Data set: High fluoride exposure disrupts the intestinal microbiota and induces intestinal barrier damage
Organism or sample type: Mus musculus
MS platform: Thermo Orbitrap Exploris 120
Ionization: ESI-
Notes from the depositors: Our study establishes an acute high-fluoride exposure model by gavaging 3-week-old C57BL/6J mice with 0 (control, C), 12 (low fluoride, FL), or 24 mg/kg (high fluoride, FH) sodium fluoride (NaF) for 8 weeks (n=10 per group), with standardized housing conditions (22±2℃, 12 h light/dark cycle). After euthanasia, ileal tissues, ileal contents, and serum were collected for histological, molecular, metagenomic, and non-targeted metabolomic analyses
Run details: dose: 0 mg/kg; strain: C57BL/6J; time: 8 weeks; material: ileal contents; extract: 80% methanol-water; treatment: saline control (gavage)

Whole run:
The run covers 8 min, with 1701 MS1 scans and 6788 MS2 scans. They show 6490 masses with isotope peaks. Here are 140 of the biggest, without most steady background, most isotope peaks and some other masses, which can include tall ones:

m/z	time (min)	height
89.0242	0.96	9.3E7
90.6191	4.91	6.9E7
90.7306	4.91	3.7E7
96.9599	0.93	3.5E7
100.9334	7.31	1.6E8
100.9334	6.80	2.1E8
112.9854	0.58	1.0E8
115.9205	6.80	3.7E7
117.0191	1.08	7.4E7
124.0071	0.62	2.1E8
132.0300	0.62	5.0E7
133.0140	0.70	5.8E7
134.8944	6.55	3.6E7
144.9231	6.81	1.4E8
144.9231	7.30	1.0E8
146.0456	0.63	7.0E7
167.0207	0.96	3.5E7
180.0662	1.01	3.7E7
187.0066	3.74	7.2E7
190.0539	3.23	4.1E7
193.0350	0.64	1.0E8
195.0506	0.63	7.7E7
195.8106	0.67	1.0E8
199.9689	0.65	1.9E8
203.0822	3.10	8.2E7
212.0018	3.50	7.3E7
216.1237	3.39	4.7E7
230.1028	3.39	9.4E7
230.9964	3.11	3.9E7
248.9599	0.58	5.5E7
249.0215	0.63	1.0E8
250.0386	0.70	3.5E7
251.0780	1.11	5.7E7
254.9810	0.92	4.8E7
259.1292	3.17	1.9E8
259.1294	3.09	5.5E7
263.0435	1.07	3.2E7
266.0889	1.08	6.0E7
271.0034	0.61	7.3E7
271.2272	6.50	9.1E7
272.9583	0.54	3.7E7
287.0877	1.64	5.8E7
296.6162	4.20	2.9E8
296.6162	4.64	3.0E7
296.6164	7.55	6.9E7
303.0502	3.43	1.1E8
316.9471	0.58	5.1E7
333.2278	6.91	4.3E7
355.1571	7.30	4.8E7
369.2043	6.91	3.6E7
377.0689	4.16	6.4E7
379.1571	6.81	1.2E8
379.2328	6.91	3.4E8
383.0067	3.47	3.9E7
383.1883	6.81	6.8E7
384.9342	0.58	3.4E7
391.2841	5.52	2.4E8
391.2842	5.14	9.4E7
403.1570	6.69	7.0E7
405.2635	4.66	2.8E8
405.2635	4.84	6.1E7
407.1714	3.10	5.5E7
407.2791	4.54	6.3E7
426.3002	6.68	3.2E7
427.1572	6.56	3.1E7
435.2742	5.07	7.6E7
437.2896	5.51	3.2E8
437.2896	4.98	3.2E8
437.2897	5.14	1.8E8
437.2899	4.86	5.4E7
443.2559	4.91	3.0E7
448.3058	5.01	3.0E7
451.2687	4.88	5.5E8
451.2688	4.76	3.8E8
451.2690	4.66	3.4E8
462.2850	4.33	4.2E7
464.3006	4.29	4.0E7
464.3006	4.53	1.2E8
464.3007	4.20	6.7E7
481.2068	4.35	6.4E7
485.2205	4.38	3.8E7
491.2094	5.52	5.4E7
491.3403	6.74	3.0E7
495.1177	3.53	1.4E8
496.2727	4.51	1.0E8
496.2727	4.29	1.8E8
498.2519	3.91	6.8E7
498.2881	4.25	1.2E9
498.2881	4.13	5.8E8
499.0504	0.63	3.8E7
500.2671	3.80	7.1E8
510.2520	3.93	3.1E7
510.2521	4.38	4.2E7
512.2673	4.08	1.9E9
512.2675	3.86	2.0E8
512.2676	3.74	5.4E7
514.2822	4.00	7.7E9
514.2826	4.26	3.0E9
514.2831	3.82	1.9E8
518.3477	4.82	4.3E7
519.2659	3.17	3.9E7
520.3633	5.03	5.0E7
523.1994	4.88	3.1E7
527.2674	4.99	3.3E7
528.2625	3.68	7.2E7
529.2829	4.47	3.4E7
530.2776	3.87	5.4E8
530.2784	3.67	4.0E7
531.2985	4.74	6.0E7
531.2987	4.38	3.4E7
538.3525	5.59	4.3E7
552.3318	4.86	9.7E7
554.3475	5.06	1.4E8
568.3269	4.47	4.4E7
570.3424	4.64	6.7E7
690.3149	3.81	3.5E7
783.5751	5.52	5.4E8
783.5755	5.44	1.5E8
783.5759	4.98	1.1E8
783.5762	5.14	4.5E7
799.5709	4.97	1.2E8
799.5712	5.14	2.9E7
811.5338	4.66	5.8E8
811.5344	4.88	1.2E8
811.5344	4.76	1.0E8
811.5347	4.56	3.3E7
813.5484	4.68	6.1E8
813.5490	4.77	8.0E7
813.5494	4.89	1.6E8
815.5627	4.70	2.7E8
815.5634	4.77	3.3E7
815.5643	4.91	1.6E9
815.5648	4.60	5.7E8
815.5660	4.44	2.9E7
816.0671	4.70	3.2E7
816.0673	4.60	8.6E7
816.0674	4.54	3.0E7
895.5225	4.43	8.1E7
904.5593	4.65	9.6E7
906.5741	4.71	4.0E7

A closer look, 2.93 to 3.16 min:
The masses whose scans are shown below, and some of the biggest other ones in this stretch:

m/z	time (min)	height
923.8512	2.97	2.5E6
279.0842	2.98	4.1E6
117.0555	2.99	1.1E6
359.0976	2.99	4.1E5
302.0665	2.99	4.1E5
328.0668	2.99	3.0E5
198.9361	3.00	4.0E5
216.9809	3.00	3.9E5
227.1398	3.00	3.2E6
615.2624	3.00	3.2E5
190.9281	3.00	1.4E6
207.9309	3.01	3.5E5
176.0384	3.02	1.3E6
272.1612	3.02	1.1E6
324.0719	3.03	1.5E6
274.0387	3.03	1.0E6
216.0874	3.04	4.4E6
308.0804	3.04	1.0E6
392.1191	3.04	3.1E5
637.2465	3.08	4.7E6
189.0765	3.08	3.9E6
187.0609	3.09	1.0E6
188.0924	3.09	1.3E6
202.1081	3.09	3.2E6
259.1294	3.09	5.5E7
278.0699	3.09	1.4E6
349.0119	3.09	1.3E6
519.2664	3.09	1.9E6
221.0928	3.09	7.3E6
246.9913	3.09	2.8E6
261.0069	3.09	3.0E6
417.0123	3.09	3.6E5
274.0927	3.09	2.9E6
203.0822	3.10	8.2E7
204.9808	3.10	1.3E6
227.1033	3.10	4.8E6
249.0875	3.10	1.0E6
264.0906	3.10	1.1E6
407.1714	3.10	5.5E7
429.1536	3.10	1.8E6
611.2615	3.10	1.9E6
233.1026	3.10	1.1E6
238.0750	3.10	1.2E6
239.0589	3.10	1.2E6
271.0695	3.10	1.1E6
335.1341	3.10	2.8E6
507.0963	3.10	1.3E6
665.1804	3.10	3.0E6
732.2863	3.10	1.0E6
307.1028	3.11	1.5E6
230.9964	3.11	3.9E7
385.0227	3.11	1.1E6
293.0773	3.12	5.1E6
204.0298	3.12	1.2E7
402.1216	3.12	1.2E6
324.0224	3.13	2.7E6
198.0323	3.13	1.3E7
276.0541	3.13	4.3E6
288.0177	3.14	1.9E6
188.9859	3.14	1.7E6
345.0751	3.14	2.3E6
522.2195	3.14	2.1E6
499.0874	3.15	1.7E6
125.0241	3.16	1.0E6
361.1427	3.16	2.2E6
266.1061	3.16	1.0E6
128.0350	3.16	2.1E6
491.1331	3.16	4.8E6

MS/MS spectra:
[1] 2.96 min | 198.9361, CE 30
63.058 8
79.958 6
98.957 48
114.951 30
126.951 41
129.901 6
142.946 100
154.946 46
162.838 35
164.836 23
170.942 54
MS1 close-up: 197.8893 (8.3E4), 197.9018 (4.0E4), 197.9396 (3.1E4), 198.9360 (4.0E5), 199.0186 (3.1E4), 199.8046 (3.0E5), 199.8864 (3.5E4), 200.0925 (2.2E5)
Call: Reads as inorganic or metal-containing ion.

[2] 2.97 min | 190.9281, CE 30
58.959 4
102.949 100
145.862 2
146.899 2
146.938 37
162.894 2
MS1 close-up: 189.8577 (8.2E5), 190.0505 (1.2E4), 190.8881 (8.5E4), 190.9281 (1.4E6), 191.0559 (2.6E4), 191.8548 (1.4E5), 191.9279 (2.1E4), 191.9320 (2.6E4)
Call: Reads as inorganic or metal-containing ion.

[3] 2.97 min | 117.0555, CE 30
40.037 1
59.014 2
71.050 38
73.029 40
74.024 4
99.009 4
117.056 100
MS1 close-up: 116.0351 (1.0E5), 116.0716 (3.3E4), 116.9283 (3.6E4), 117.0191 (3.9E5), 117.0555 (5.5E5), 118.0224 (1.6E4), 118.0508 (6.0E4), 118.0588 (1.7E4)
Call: Composition C5H9O3-; not identified further.
Peaks:
- 59.014 C2H3O2- (C3H6O lost)
- 71.050 C4H7O- (CH2O2 lost)
- 73.029 C3H5O2- (C2H4O lost)
- 117.056 C5H9O3- precursor

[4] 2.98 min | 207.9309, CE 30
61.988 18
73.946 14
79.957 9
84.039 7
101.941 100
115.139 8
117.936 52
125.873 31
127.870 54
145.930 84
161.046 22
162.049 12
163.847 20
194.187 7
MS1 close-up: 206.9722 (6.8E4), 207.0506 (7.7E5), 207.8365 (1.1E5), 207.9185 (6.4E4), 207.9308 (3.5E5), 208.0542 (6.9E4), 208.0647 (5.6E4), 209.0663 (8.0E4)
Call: Reads as inorganic or metal-containing ion.

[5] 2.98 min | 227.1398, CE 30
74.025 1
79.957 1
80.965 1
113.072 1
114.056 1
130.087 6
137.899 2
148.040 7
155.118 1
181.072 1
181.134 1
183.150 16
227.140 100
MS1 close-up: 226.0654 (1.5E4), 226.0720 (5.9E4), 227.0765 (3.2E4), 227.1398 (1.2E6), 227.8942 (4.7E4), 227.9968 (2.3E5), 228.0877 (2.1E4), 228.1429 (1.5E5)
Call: Composition C11H19N2O3-; not identified further.
Peaks:
- 113.072 C5H9N2O-
- 130.087 C6H12NO2- (C5H7NO lost)
- 155.118 C8H15N2O- (C3H4O2 lost)
- 181.134 C10H17N2O- (CH2O2 lost)
- 183.150 C10H19N2O- (CO2 lost)
- 227.140 C11H19N2O3- precursor

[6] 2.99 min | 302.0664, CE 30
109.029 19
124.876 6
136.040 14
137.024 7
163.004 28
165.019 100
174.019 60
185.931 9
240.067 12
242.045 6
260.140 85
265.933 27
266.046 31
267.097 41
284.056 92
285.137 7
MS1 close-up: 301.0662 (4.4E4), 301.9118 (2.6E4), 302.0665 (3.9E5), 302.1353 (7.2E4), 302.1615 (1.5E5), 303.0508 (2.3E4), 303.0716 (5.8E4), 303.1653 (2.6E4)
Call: Ion C15H12NO6-, likely [M-H]- of C15H13NO6; structure open.
Peaks:
- 109.029 C6H5O2-
- 136.040 C7H6NO2-
- 137.024 C7H5O3-
- 165.019 C8H5O4-
- 240.067 C14H10NO3- (CH2O3 lost)
- 242.045 C13H8NO4- (C2H4O2 lost)
- 266.046 C15H8NO4- (2 H2O lost)
- 284.056 C15H10NO5- (H2O lost)

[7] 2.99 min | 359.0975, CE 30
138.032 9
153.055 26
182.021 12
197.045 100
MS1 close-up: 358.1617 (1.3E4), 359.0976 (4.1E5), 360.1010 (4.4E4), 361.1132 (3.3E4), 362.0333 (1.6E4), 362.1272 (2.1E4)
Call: Ion C15H19O10-, likely [M-H]- of C15H20O10; structure open.
Peaks:
- 153.055 C8H9O3-
- 182.021 C8H6O5-•
- 197.045 C9H9O5-
Possible structures for C15H20O10 [M-H]- (probability):
- 19% Glucosyringic acid, COc1cc(C(=O)O)cc(OC)c1OC1OC(CO)C(O)C(O)C1O
- 81% other

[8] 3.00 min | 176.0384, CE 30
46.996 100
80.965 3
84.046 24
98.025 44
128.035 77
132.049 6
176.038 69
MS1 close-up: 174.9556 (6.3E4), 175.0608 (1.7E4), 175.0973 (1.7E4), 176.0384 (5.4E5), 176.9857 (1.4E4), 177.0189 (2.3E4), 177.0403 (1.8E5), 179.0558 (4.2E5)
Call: N-formyl-l-methionine, C6H11NO3S, [M-H]-, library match (level 2). SMILES CSCCC(NC=O)C(=O)O.
Peaks:
- 46.996 CH3S-
- 84.046 C4H6NO- (C2H4O2S lost)
- 98.025 C4H4NO2- (C2H6OS lost)
- 128.035 C5H6NO3- (CH4S lost)
- 132.049 C5H10NOS- (CO2 lost)
- 176.038 C6H10NO3S- precursor

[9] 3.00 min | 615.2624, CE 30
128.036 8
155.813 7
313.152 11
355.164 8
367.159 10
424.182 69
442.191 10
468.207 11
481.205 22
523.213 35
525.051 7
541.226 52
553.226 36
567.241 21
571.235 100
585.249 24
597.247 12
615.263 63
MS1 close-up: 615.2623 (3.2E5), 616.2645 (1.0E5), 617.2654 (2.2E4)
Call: Composition C25H39N6O12-; not identified further.
Peaks:
- 128.036 C5H6NO3-
- 313.152 C13H21N4O5-
- 367.159 C15H27O10-
- 468.207 C19H34NO12-
- 481.205 C20H29N6O8-
- 523.213 C19H33N5O12-•
- 541.226 C22H33N6O10- (C3H6O2 lost)
- 553.226 C23H33N6O10- (C2H6O2 lost)
- 567.241 C24H35N6O10- (CH4O2 lost)
- 571.235 C23H35N6O11- (C2H4O lost)
- 615.263 C25H39N6O12- precursor

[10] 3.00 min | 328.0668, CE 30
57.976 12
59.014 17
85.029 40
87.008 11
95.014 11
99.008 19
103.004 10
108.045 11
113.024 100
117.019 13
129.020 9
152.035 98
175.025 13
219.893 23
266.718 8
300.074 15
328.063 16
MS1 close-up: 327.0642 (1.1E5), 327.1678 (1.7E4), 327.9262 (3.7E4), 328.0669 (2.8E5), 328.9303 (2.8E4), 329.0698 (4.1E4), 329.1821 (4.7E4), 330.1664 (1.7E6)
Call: Ion C13H14NO9-, likely [M-H]- of C13H15NO9; structure open.
Peaks:
- 59.014 C2H3O2-
- 85.029 C4H5O2-
- 87.008 C3H3O3-
- 95.014 C5H3O2-
- 99.008 C4H3O3-
- 103.004 C3H3O4-
- 108.045 C6H6NO-
- 113.024 C5H5O3-
- 117.019 C4H5O4-
- 129.020 C5H5O4-
- 152.035 C7H6NO3-
- 175.025 C6H7O6-
- 328.063 C13H14NO9- precursor

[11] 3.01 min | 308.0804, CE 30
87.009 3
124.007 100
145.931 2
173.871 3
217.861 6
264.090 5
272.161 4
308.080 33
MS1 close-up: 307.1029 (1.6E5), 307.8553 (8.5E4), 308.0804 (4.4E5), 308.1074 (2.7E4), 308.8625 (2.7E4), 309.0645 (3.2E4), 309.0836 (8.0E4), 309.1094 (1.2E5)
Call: Ion C11H18NO7S-, likely [M-H]- of C11H19NO7S; structure open.
Peaks:
- 124.007 C2H6NO3S-
- 264.090 C10H18NO5S- (CO2 lost)
- 308.080 C11H18NO7S- precursor

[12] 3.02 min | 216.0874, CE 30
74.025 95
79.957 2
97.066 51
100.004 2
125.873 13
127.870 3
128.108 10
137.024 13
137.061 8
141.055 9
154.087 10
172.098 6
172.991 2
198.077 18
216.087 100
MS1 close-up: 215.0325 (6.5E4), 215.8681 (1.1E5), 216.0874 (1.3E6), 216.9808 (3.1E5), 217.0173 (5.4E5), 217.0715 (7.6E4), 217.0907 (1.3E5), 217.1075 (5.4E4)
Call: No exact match. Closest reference: Adipoylglycine, O=C(O)CCCCC(=O)NCC(=O)O ([M-H]- 202.0721), shifted by +14.0157 (+CH2). 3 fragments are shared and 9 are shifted. Likely C9H15NO5, observed as [M-H]-. Reads as one more CH2 (methylated form or homolog). Treat the relationship as a lead only.
Peaks:
- 74.025 C2H4NO2-
- 97.066 C6H9O-
- 100.004 C3H2NO3-
- 128.108 C7H14NO- (C2O4 lost)
- 141.055 C7H9O3- (C2H5NO2 lost)
- 154.087 C8H12NO2- (CH2O3 lost)
- 172.098 C8H14NO3- (CO2 lost)
- 198.077 C9H12NO4- (H2O lost)
- 216.087 C9H14NO5- precursor

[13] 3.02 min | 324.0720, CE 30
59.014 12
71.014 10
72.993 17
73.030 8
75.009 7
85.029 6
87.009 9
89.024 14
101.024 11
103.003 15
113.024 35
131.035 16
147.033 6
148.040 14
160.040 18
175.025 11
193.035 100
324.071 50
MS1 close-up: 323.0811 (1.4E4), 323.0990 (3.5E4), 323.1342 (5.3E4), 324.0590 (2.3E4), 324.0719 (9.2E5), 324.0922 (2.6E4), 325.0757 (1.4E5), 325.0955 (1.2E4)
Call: Ion C14H14NO8-, likely [M-H]- of C14H15NO8; structure open.
Peaks:
- 59.014 C2H3O2-
- 71.014 C3H3O2-
- 72.993 C2HO3-
- 73.030 C3H5O2-
- 75.009 C2H3O3-
- 85.029 C4H5O2-
- 87.009 C3H3O3-
- 89.024 C3H5O3-
- 101.024 C4H5O3-
- 103.003 C3H3O4-
- 113.024 C5H5O3-
- 131.035 C5H7O4-
- 148.040 C8H6NO2-
- 160.040 C9H6NO2-
- 175.025 C6H7O6-
- 193.035 C6H9O7-
- 324.071 C14H14NO8- precursor

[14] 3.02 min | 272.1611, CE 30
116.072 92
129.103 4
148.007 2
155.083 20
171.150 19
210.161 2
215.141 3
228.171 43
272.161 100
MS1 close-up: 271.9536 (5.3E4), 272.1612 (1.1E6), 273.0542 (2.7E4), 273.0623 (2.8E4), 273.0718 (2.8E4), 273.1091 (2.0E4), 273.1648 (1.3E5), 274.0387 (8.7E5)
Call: Composition C12H22N3O4-; not identified further.
Peaks:
- 116.072 C5H10NO2-
- 129.103 C6H13N2O-
- 155.083 C7H11N2O2-
- 171.150 C9H19N2O-
- 228.171 C11H22N3O2- (CO2 lost)
- 272.161 C12H22N3O4- precursor

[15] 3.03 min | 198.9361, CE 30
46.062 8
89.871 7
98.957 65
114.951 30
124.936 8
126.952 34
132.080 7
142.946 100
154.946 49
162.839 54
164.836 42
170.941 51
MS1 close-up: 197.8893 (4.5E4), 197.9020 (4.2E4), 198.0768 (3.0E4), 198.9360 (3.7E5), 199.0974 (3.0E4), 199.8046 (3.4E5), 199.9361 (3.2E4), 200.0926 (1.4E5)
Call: Reads as inorganic or metal-containing ion.

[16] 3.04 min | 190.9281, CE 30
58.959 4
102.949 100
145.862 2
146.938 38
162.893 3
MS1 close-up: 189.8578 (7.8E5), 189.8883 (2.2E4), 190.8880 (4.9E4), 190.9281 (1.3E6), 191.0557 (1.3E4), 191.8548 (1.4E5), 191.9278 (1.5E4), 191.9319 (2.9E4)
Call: Reads as inorganic or metal-containing ion.

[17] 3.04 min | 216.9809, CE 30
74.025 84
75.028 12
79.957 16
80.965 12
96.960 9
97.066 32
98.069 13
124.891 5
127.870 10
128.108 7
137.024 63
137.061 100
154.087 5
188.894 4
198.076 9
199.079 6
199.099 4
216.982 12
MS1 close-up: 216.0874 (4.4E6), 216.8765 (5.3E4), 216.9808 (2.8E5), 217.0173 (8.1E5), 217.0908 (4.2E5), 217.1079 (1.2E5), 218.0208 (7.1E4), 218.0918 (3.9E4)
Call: Ion C7H5O6S-, likely [M-H]- of C7H6O6S; structure open. The spectrum may be mixed.

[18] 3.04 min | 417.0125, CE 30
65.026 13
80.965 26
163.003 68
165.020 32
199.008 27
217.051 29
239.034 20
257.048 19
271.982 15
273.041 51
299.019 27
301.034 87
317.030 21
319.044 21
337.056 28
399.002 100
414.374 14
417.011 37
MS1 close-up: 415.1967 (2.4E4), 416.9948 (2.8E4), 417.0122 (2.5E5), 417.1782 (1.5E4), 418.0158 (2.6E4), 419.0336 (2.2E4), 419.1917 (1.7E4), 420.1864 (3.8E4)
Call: Precursor loses H2O to 399.002, SO3 to 337.056.

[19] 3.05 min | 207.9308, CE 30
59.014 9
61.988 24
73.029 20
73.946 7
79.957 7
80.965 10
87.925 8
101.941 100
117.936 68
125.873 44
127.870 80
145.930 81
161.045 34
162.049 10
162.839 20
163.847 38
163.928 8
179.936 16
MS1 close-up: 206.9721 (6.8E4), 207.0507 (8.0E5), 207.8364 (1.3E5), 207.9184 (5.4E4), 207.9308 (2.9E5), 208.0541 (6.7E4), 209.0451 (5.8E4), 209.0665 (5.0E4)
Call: Reads as inorganic or metal-containing ion. The spectrum may be mixed.

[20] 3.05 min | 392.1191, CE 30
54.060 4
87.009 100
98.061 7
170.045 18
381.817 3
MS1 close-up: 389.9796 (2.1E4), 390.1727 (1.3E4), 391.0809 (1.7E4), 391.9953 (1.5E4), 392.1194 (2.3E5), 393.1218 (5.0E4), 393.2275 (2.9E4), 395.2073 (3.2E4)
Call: Ion C15H22NO11-, likely [M-H]- of C15H23NO11; structure open.
Peaks:
- 87.009 C3H3O3-
- 98.061 C5H8NO-
- 170.045 C7H8NO4-
Possible structures for C15H23NO11 [M-H]- (probability):
- 18% CC(=O)NC1C(O)CC(O)(C(=O)O)OC1C(O)C(COC(C)=O)OC(C)=O
- 12% CC(=O)NC1C(O)CC(O)(C(=O)O)OC1C(OC(C)=O)C(O)COC(C)=O
- 3% CC(=O)NC(C(O)CC(=O)C(=O)O)C(O)C(OC(C)=O)C(O)COC(C)=O
- 67% other

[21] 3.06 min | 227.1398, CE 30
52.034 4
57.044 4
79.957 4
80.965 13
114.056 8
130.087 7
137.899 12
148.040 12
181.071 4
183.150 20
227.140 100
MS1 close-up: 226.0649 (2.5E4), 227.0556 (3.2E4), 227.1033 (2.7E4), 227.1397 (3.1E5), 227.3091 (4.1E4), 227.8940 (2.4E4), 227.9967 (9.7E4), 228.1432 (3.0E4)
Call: Composition C11H19N2O3-; not identified further. A better scan would help confirm this.

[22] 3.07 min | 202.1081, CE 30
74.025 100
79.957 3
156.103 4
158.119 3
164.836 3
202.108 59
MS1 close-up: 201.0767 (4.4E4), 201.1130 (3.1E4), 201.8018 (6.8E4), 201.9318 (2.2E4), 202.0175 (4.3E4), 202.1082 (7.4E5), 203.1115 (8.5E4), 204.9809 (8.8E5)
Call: Composition C9H16NO4-; not identified further. Likely class: Carboxylic acids and derivatives.
Peaks:
- 74.025 C2H4NO2-
- 202.108 C9H16NO4- precursor

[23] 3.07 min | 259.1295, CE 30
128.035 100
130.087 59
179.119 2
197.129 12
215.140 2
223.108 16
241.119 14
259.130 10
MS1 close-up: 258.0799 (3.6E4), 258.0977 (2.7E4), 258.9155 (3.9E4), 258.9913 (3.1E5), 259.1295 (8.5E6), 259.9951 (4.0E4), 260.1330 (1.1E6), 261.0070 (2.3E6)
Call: Composition C11H19N2O5-; not identified further.
Peaks:
- 128.035 C5H6NO3-
- 130.087 C6H12NO2-
- 197.129 C10H17N2O2- (CH2O3 lost)
- 223.108 C11H15N2O3- (2 H2O lost)
- 241.119 C11H17N2O4- (H2O lost)
- 259.130 C11H19N2O5- precursor

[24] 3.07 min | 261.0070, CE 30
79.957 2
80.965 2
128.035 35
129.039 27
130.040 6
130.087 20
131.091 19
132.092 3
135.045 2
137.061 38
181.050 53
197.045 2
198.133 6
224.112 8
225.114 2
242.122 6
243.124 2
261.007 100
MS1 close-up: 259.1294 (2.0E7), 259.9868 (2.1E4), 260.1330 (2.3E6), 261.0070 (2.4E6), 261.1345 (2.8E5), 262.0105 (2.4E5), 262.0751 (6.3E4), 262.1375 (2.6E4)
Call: Tentatively Dihydro caffeic acid 3-O-sulfate, O=C(O)CCc1ccc(O)c(OS(=O)(=O)O)c1 or a related isomer (C9H10O7S, [M-H]-).

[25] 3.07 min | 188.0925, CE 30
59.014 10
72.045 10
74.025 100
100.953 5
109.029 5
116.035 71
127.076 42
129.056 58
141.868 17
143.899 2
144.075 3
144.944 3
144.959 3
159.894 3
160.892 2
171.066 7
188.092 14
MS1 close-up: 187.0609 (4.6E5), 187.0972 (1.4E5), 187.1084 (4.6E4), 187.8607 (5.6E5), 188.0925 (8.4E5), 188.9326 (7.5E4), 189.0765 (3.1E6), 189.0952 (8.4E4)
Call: Ion C8H14NO4-, likely [M-H]- of C8H15NO4; structure open.
Peaks:
- 59.014 C2H3O2-
- 72.045 C3H6NO-
- 74.025 C2H4NO2-
- 109.029 C6H5O2-
- 116.035 C4H6NO3- (C4H8O lost)
- 127.076 C7H11O2- (CH3NO2 lost)
- 129.056 C6H9O3- (C2H5NO lost)
- 171.066 C8H11O4- (NH3 lost)
- 188.092 C8H14NO4- precursor
Possible structures for C8H15NO4 [M-H]- (probability):
- 23% 3-hydroxyhexanoylglycine, CCCC(O)CC(=O)NCC(=O)O
- 77% other

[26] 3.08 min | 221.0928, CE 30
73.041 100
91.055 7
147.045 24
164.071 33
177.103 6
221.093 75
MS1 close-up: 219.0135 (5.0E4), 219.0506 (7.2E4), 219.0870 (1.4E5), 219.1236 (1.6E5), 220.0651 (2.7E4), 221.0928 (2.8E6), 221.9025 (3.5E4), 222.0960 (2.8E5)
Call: Composition C11H13N2O3-; not identified further.
Peaks:
- 73.041 C2H5N2O-
- 91.055 C7H7-
- 147.045 C9H7O2- (C2H6N2O lost)
- 164.071 C9H10NO2- (C2H3NO lost)
- 177.103 C10H13N2O- (CO2 lost)
- 221.093 C11H13N2O3- precursor

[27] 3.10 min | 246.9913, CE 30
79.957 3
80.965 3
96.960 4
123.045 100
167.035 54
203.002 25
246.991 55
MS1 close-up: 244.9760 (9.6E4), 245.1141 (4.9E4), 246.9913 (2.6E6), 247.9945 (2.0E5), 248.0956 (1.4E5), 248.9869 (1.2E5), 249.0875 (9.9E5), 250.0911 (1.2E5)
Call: Composition C8H7O7S-; not identified further.
Peaks:
- 96.960 HO4S-
- 123.045 C7H7O2-
- 167.035 C8H7O4- (SO3 lost)
- 203.002 C7H7O5S- (CO2 lost)
- 246.991 C8H7O7S- precursor

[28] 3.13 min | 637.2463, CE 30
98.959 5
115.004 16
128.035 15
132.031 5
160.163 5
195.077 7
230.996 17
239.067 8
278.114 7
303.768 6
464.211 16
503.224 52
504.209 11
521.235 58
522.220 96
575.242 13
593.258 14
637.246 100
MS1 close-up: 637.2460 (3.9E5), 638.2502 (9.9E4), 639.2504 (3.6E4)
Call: Unknown.

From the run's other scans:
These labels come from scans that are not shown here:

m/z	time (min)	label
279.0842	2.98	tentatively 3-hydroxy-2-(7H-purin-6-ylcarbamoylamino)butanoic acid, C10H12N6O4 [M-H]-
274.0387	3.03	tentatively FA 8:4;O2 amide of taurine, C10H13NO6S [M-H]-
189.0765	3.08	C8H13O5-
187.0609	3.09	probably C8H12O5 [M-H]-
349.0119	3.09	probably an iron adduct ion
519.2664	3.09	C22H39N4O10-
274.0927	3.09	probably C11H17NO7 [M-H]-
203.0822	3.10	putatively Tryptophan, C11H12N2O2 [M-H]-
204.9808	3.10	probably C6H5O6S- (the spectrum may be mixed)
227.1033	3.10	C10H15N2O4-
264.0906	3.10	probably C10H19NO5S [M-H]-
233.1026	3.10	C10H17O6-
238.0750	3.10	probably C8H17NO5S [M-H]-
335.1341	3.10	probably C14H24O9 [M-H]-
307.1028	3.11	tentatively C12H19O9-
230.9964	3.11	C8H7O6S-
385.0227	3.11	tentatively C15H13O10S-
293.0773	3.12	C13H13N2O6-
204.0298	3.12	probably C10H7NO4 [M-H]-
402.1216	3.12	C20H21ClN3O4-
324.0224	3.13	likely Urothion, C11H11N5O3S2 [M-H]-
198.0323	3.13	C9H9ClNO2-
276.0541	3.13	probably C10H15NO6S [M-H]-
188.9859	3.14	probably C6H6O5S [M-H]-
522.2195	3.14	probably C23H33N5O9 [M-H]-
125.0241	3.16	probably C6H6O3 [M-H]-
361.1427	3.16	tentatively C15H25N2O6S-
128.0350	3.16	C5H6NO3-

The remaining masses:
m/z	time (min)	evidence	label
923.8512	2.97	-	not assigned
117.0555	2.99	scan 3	C5H9O3-
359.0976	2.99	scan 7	probably C15H20O10 [M-H]-
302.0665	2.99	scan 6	probably C15H13NO6 [M-H]-
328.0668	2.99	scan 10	probably C13H15NO9 [M-H]-
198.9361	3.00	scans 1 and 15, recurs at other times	probably an inorganic or metal-containing ion (perhaps background, or a peak's tail)
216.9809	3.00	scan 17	probably C7H6O6S [M-H]- (the spectrum may be mixed)
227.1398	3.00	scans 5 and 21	C11H19N2O3-
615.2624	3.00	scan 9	C25H39N6O12-
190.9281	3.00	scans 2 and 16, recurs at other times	probably an inorganic or metal-containing ion (perhaps background, or a peak's tail)
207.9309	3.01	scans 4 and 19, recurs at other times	probably an inorganic or metal-containing ion (perhaps background, or a peak's tail)
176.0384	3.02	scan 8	putatively N-formyl-l-methionine, C6H11NO3S [M-H]-
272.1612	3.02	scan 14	C12H22N3O4-
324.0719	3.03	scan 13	probably C14H15NO8 [M-H]-
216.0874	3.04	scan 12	probably C9H15NO5 [M-H]-
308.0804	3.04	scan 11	probably C11H19NO7S [M-H]-
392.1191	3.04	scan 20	probably C15H23NO11 [M-H]-
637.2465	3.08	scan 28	not assigned
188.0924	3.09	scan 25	probably C8H15NO4 [M-H]-
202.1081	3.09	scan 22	C9H16NO4-
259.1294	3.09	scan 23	C11H19N2O5-
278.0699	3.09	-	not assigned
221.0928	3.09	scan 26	C11H13N2O3-
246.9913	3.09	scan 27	C8H7O7S-
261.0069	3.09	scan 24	tentatively Dihydro caffeic acid 3-O-sulfate or an isomer, C9H10O7S [M-H]-
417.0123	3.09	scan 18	not assigned
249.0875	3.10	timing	probably [M+HCOO]- of the molecule that gives 203.0822 (putatively Tryptophan)
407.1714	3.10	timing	probably [2M-H]- of the molecule that gives 203.0822 (putatively Tryptophan)
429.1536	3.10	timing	probably [2M+Na-2H]- of the molecule that gives 203.0822 (putatively Tryptophan)
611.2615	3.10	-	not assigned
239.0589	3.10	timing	probably [M+Cl]- of the molecule that gives 203.0822 (putatively Tryptophan)
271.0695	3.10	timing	probably [M-H+HCOONa]- of the molecule that gives 203.0822 (putatively Tryptophan)
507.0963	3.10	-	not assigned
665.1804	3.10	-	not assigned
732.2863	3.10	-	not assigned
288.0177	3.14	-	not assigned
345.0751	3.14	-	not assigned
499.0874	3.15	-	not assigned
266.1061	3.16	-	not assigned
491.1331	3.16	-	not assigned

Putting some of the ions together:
- At 3.10 min, 6 masses probably come from one molecule, putatively Tryptophan (C11H12N2O2): 203.0822 [M-H]-, 249.0875 [M+HCOO]-, 239.0589 [M+Cl]-, 271.0695 [M-H+HCOONa]-, 407.1714 [2M-H]- and 429.1536 [2M+Na-2H]-.